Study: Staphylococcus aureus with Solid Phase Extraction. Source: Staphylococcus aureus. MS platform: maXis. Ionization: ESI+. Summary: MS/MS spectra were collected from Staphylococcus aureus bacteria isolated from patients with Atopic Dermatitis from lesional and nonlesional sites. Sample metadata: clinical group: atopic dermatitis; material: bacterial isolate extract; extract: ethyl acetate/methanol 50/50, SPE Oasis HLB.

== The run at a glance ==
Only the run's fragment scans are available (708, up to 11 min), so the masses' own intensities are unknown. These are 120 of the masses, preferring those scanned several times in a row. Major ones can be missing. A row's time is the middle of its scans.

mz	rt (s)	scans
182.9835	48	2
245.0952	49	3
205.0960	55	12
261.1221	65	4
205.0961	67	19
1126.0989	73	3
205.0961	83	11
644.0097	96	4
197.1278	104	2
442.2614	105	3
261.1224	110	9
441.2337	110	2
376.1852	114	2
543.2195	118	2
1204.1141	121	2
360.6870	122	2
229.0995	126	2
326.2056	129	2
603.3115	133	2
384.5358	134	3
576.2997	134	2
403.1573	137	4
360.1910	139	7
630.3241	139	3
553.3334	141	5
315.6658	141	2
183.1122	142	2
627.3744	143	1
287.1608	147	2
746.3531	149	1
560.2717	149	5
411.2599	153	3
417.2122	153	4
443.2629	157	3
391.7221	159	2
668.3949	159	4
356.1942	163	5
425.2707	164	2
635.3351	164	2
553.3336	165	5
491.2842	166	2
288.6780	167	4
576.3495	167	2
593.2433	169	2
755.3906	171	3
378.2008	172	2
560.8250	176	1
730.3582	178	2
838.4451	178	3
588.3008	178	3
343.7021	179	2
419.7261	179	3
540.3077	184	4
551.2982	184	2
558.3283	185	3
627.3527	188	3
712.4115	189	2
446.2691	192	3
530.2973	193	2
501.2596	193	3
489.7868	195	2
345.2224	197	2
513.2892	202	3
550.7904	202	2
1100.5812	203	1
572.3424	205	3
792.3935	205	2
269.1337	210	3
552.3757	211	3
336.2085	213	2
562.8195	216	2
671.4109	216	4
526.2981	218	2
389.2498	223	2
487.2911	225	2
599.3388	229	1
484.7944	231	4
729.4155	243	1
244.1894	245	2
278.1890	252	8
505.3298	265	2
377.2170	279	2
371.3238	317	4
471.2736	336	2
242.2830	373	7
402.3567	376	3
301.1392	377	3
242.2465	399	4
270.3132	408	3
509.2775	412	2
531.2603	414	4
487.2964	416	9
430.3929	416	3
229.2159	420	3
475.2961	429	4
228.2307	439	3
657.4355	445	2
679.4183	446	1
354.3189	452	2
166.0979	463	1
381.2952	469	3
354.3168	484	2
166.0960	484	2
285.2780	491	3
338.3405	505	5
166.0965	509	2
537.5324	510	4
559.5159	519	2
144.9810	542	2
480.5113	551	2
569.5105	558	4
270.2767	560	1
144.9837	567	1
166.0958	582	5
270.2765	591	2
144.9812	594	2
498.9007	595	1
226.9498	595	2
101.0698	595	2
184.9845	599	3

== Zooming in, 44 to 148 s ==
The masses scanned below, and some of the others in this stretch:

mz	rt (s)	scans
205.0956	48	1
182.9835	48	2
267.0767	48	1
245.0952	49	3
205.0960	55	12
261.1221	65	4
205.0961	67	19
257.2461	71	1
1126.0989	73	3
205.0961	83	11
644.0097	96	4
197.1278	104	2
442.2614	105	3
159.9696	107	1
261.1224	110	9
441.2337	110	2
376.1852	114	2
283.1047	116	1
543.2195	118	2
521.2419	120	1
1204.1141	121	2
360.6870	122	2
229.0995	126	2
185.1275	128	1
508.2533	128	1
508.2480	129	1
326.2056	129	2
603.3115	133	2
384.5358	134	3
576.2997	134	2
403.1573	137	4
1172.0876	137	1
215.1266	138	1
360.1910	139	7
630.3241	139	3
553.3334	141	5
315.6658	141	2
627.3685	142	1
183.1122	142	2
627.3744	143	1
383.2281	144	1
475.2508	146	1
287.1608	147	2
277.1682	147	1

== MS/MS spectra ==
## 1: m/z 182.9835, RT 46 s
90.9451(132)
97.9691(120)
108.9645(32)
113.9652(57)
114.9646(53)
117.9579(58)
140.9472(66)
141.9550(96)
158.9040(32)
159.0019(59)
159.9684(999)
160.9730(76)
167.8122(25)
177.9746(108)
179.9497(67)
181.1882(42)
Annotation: Reads as inorganic or metal-containing ion.

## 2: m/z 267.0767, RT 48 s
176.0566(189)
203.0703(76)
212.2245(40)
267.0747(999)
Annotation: Tentatively Cyclo(L-Pro-OMet), C[S+]([O-])CCC1NC(=O)C2CCCN2C1=O or a related isomer (C10H16N2O3S, [M+Na]+). Class: Carboxylic acids and derivatives. Another ion of the same compound would help confirm this.

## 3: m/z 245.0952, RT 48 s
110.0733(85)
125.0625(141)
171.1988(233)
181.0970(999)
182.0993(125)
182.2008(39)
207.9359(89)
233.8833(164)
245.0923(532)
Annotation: Comes out with scan 2, and together they fit one molecule, C10H16N2O3S, as [M+Na]+ there and [M+H]+ here. That would make the ion C10H17N2O3S+.

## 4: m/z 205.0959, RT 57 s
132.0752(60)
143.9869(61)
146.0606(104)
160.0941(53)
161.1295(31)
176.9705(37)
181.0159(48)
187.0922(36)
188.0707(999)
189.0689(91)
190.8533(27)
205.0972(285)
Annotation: Neutral losses: NH3 to 188.0707. Tentatively Tryptophan, NC(Cc1c[nH]c2ccccc12)C(=O)O or a related isomer (C11H12N2O2, [M+H]+). This scan alone may not settle the call.
Ranked candidates for C11H12N2O2 [M+H]+: Tryptophan, NC(Cc1c[nH]c2ccccc12)C(=O)O 41% | 2-(1H-indol-3-ylmethylamino)acetic acid, O=C(O)CNCc1c[nH]c2ccccc12 9% | not listed 50%

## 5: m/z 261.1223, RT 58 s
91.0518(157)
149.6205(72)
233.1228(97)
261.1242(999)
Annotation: Composition C14H17N2O3+; not identified further. This scan alone may not settle the call.

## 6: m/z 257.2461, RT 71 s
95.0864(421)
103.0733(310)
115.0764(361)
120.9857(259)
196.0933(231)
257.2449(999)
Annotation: Fragments: 115.0764 C6H11O2+, 103.0733 C5H11O2+, 95.0864 C7H11+. Likely formula C16H32O2 ([M+H]+, ion C16H33O2+).

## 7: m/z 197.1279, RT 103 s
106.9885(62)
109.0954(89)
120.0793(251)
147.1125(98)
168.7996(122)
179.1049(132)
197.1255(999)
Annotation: Composition C10H17N2O2+; not identified further. This scan alone may not settle the call.

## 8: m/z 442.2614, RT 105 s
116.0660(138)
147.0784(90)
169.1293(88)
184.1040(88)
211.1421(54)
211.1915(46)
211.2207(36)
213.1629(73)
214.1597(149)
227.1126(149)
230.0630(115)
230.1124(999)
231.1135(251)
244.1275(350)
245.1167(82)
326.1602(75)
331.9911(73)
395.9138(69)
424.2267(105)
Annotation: Likely formula C20H35N5O6 ([M+H]+, ion C20H36N5O6+). This scan alone may not settle the call.
Ranked candidates for C20H35N5O6 [M+H]+: CCC(C)C(N)C(=O)NC(C(=O)N1CCCC1C(=O)NC(CC(N)=O)C(=O)O)C(C)C (in silico) 8% | CC(C)CC(N)C(=O)NC(C(=O)N1CCCC1C(=O)NC(CC(N)=O)C(=O)O)C(C)C (in silico) 4% | not listed 88%

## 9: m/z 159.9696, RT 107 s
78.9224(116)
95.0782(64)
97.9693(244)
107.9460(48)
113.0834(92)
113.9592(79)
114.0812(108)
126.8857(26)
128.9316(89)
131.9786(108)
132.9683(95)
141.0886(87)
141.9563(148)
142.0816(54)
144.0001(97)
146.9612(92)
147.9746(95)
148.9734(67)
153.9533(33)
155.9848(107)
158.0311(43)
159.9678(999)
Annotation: Ion formula probably C4H2NO4S+. The call may need more than this one scan.

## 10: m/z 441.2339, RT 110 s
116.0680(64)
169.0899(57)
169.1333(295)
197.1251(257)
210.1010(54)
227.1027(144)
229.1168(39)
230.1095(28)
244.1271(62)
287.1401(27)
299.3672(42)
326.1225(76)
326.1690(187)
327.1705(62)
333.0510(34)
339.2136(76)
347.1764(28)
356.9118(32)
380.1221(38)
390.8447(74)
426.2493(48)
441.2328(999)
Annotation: Likely formula C20H32N4O7 ([M+H]+, ion C20H33N4O7+). This scan alone may not settle the call.

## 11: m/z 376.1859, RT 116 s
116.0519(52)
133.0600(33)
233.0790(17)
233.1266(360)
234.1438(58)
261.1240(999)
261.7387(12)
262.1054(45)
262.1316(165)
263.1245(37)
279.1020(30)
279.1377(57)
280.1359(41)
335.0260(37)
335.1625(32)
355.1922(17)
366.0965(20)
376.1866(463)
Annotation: Tentatively Pro-Tyr-Pro, O=C(NC(Cc1ccc(O)cc1)C(=O)N1CCCC1C(=O)O)C1CCCN1 or a related isomer (C19H25N3O5, [M+H]+).

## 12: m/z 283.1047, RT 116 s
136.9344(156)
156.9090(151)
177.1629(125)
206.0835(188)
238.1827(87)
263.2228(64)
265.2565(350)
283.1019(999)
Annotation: Composition C14H16N2NaO3+; not identified further. Another ion of the same compound would help confirm this.

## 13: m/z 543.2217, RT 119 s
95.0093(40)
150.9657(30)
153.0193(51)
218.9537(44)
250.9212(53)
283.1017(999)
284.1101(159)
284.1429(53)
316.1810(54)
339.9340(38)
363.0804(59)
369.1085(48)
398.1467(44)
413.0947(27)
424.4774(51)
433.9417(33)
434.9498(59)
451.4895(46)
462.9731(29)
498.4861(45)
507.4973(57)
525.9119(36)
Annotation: Composition C28H32N4NaO6+; not identified further. This scan alone may not settle the call.

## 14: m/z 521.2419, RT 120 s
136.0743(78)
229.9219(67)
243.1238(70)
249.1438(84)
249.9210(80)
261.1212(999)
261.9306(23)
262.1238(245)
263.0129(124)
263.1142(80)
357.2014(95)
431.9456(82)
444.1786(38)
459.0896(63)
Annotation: Composition C28H33N4O6+; not identified further. This scan alone may not settle the call.

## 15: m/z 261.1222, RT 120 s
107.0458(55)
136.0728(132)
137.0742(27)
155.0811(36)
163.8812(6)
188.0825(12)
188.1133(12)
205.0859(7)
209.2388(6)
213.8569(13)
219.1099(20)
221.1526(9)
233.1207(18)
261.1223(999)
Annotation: Neutral losses: C2H2O to 219.1099. Assigned ions: 219.1099 C12H15N2O2+, 205.0859 C12H13O3+, 155.0811 C7H11N2O2+, 107.0458 C2H7N2O3+. Composition C14H17N2O3+; not identified further.

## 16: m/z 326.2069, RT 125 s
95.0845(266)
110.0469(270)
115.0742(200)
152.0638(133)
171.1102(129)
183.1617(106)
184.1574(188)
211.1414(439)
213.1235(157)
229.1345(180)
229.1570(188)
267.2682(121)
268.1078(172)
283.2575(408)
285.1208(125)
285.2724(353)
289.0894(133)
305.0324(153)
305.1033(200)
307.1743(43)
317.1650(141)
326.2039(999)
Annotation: Ion formula probably C16H28N3O4+. This scan alone may not settle the call.

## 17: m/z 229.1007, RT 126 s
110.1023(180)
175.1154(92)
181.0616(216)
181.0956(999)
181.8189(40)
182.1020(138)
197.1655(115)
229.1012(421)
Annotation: Neutral losses: CH4S to 181.0956. Tentatively cyclo(methionylpropyl), CSCCC1NC(=O)C2CCCN2C1=O or a related isomer (C10H16N2O2S, [M+H]+).

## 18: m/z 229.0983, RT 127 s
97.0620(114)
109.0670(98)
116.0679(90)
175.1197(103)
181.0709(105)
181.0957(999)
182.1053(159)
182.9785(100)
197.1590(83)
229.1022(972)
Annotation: Neutral losses: CH4S to 181.0957. Likely formula C10H16N2O2S ([M+H]+, ion C10H17N2O2S+). This scan alone may not settle the call.
Ranked candidates for C10H16N2O2S [M+H]+: cyclo(methionylpropyl), CSCCC1NC(=O)C2CCCN2C1=O 21% | CSCCc1ncc(C(C)C)n(O)c1=O 4% | not listed 75%

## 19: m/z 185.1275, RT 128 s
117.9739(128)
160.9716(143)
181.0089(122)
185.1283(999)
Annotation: Ion formula probably C9H17N2O2+.

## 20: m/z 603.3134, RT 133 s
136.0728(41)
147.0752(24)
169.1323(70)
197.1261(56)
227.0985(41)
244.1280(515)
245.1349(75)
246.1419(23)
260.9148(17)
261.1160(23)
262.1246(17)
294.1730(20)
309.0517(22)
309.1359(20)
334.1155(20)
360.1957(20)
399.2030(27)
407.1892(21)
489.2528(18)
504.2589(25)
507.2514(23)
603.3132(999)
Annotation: [M+H]+ of C29H42N6O8; probably CC(C)C(N)C(=O)N1CCCC1C(=O)NC(Cc1ccc(O)cc1)C(=O)N1CCCC1C(=O)NC(CCC(N)=O)C(=O)O or a near isomer.

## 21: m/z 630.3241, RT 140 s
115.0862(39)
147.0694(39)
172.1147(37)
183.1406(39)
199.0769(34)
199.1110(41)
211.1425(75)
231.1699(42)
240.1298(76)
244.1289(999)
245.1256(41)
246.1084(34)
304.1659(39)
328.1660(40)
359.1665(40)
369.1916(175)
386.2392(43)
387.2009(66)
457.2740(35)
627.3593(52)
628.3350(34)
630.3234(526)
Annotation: Likely formula C30H43N7O8 ([M+H]+, ion C30H44N7O8+). This scan alone may not settle the call.
Ranked candidates for C30H43N7O8 [M+H]+: NCCCCC(NC(=O)C1CCC(=O)N1)C(=O)NC(Cc1ccccc1)C(=O)N1CCCC1C(=O)NC(CCC(N)=O)C(=O)O (in silico) 15% | not listed 85%

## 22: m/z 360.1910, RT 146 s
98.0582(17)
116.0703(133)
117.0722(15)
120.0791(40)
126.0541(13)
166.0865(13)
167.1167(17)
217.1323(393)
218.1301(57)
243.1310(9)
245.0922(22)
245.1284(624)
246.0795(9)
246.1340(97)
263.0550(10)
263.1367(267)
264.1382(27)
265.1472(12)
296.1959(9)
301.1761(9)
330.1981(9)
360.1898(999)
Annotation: [M+H]+ of C19H25N3O4; probably Pro-Phe-Pro, O=C(NC(Cc1ccccc1)C(=O)N1CCCC1C(=O)O)C1CCCN1 or a near isomer.

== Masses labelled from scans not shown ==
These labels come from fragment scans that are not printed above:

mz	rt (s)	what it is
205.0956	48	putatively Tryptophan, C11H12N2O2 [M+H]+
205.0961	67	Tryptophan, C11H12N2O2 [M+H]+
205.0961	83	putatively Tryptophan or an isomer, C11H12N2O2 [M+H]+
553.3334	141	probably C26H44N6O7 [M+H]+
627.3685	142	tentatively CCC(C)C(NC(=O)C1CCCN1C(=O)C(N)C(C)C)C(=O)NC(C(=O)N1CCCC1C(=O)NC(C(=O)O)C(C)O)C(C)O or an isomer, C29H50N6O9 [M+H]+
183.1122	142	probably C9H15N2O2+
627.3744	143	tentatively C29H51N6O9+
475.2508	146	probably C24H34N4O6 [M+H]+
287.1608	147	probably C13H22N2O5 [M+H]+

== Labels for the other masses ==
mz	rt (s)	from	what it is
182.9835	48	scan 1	probably an inorganic or metal-containing ion
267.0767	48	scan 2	tentatively Cyclo(L-Pro-OMet) or an isomer, C10H16N2O3S [M+Na]+
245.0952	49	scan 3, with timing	probably [M+H]+ of the molecule that gives 267.0767 (tentatively Cyclo(L-Pro-OMet) or an isomer)
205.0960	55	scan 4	tentatively Tryptophan or an isomer, C11H12N2O2 [M+H]+
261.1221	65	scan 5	probably C14H17N2O3+
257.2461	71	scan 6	probably C16H32O2 [M+H]+
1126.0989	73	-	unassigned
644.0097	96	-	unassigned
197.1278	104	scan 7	probably C10H17N2O2+
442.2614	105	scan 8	probably C20H35N5O6 [M+H]+
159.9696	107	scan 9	tentatively C4H2NO4S+
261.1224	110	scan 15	probably C14H17N2O3+
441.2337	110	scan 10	probably C20H32N4O7 [M+H]+
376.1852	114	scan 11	tentatively Pro-Tyr-Pro or an isomer, C19H25N3O5 [M+H]+
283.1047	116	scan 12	probably C14H16N2NaO3+
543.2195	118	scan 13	probably C28H32N4NaO6+
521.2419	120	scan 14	probably C28H33N4O6+
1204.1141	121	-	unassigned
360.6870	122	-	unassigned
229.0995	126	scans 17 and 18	tentatively cyclo(methionylpropyl) or an isomer, C10H16N2O2S [M+H]+
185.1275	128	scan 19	tentatively C9H17N2O2+
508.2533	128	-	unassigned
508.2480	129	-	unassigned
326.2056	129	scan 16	tentatively C16H28N3O4+
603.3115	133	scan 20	likely CC(C)C(N)C(=O)N1CCCC1C(=O)NC(Cc1ccc(O)cc1)C(=O)N1CCCC1C(=O)NC(CCC(N)=O)C(=O)O or an isomer, C29H42N6O8 [M+H]+
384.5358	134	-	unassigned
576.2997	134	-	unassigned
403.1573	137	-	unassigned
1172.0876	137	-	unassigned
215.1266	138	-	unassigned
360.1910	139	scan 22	likely Pro-Phe-Pro or an isomer, C19H25N3O4 [M+H]+
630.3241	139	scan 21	probably C30H43N7O8 [M+H]+
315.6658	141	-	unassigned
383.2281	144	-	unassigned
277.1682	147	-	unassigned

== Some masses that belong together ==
- At 48 s, 2 masses probably come from one molecule, tentatively Cyclo(L-Pro-OMet) or an isomer (C10H16N2O3S): 267.0767 [M+Na]+ and 245.0952 [M+H]+.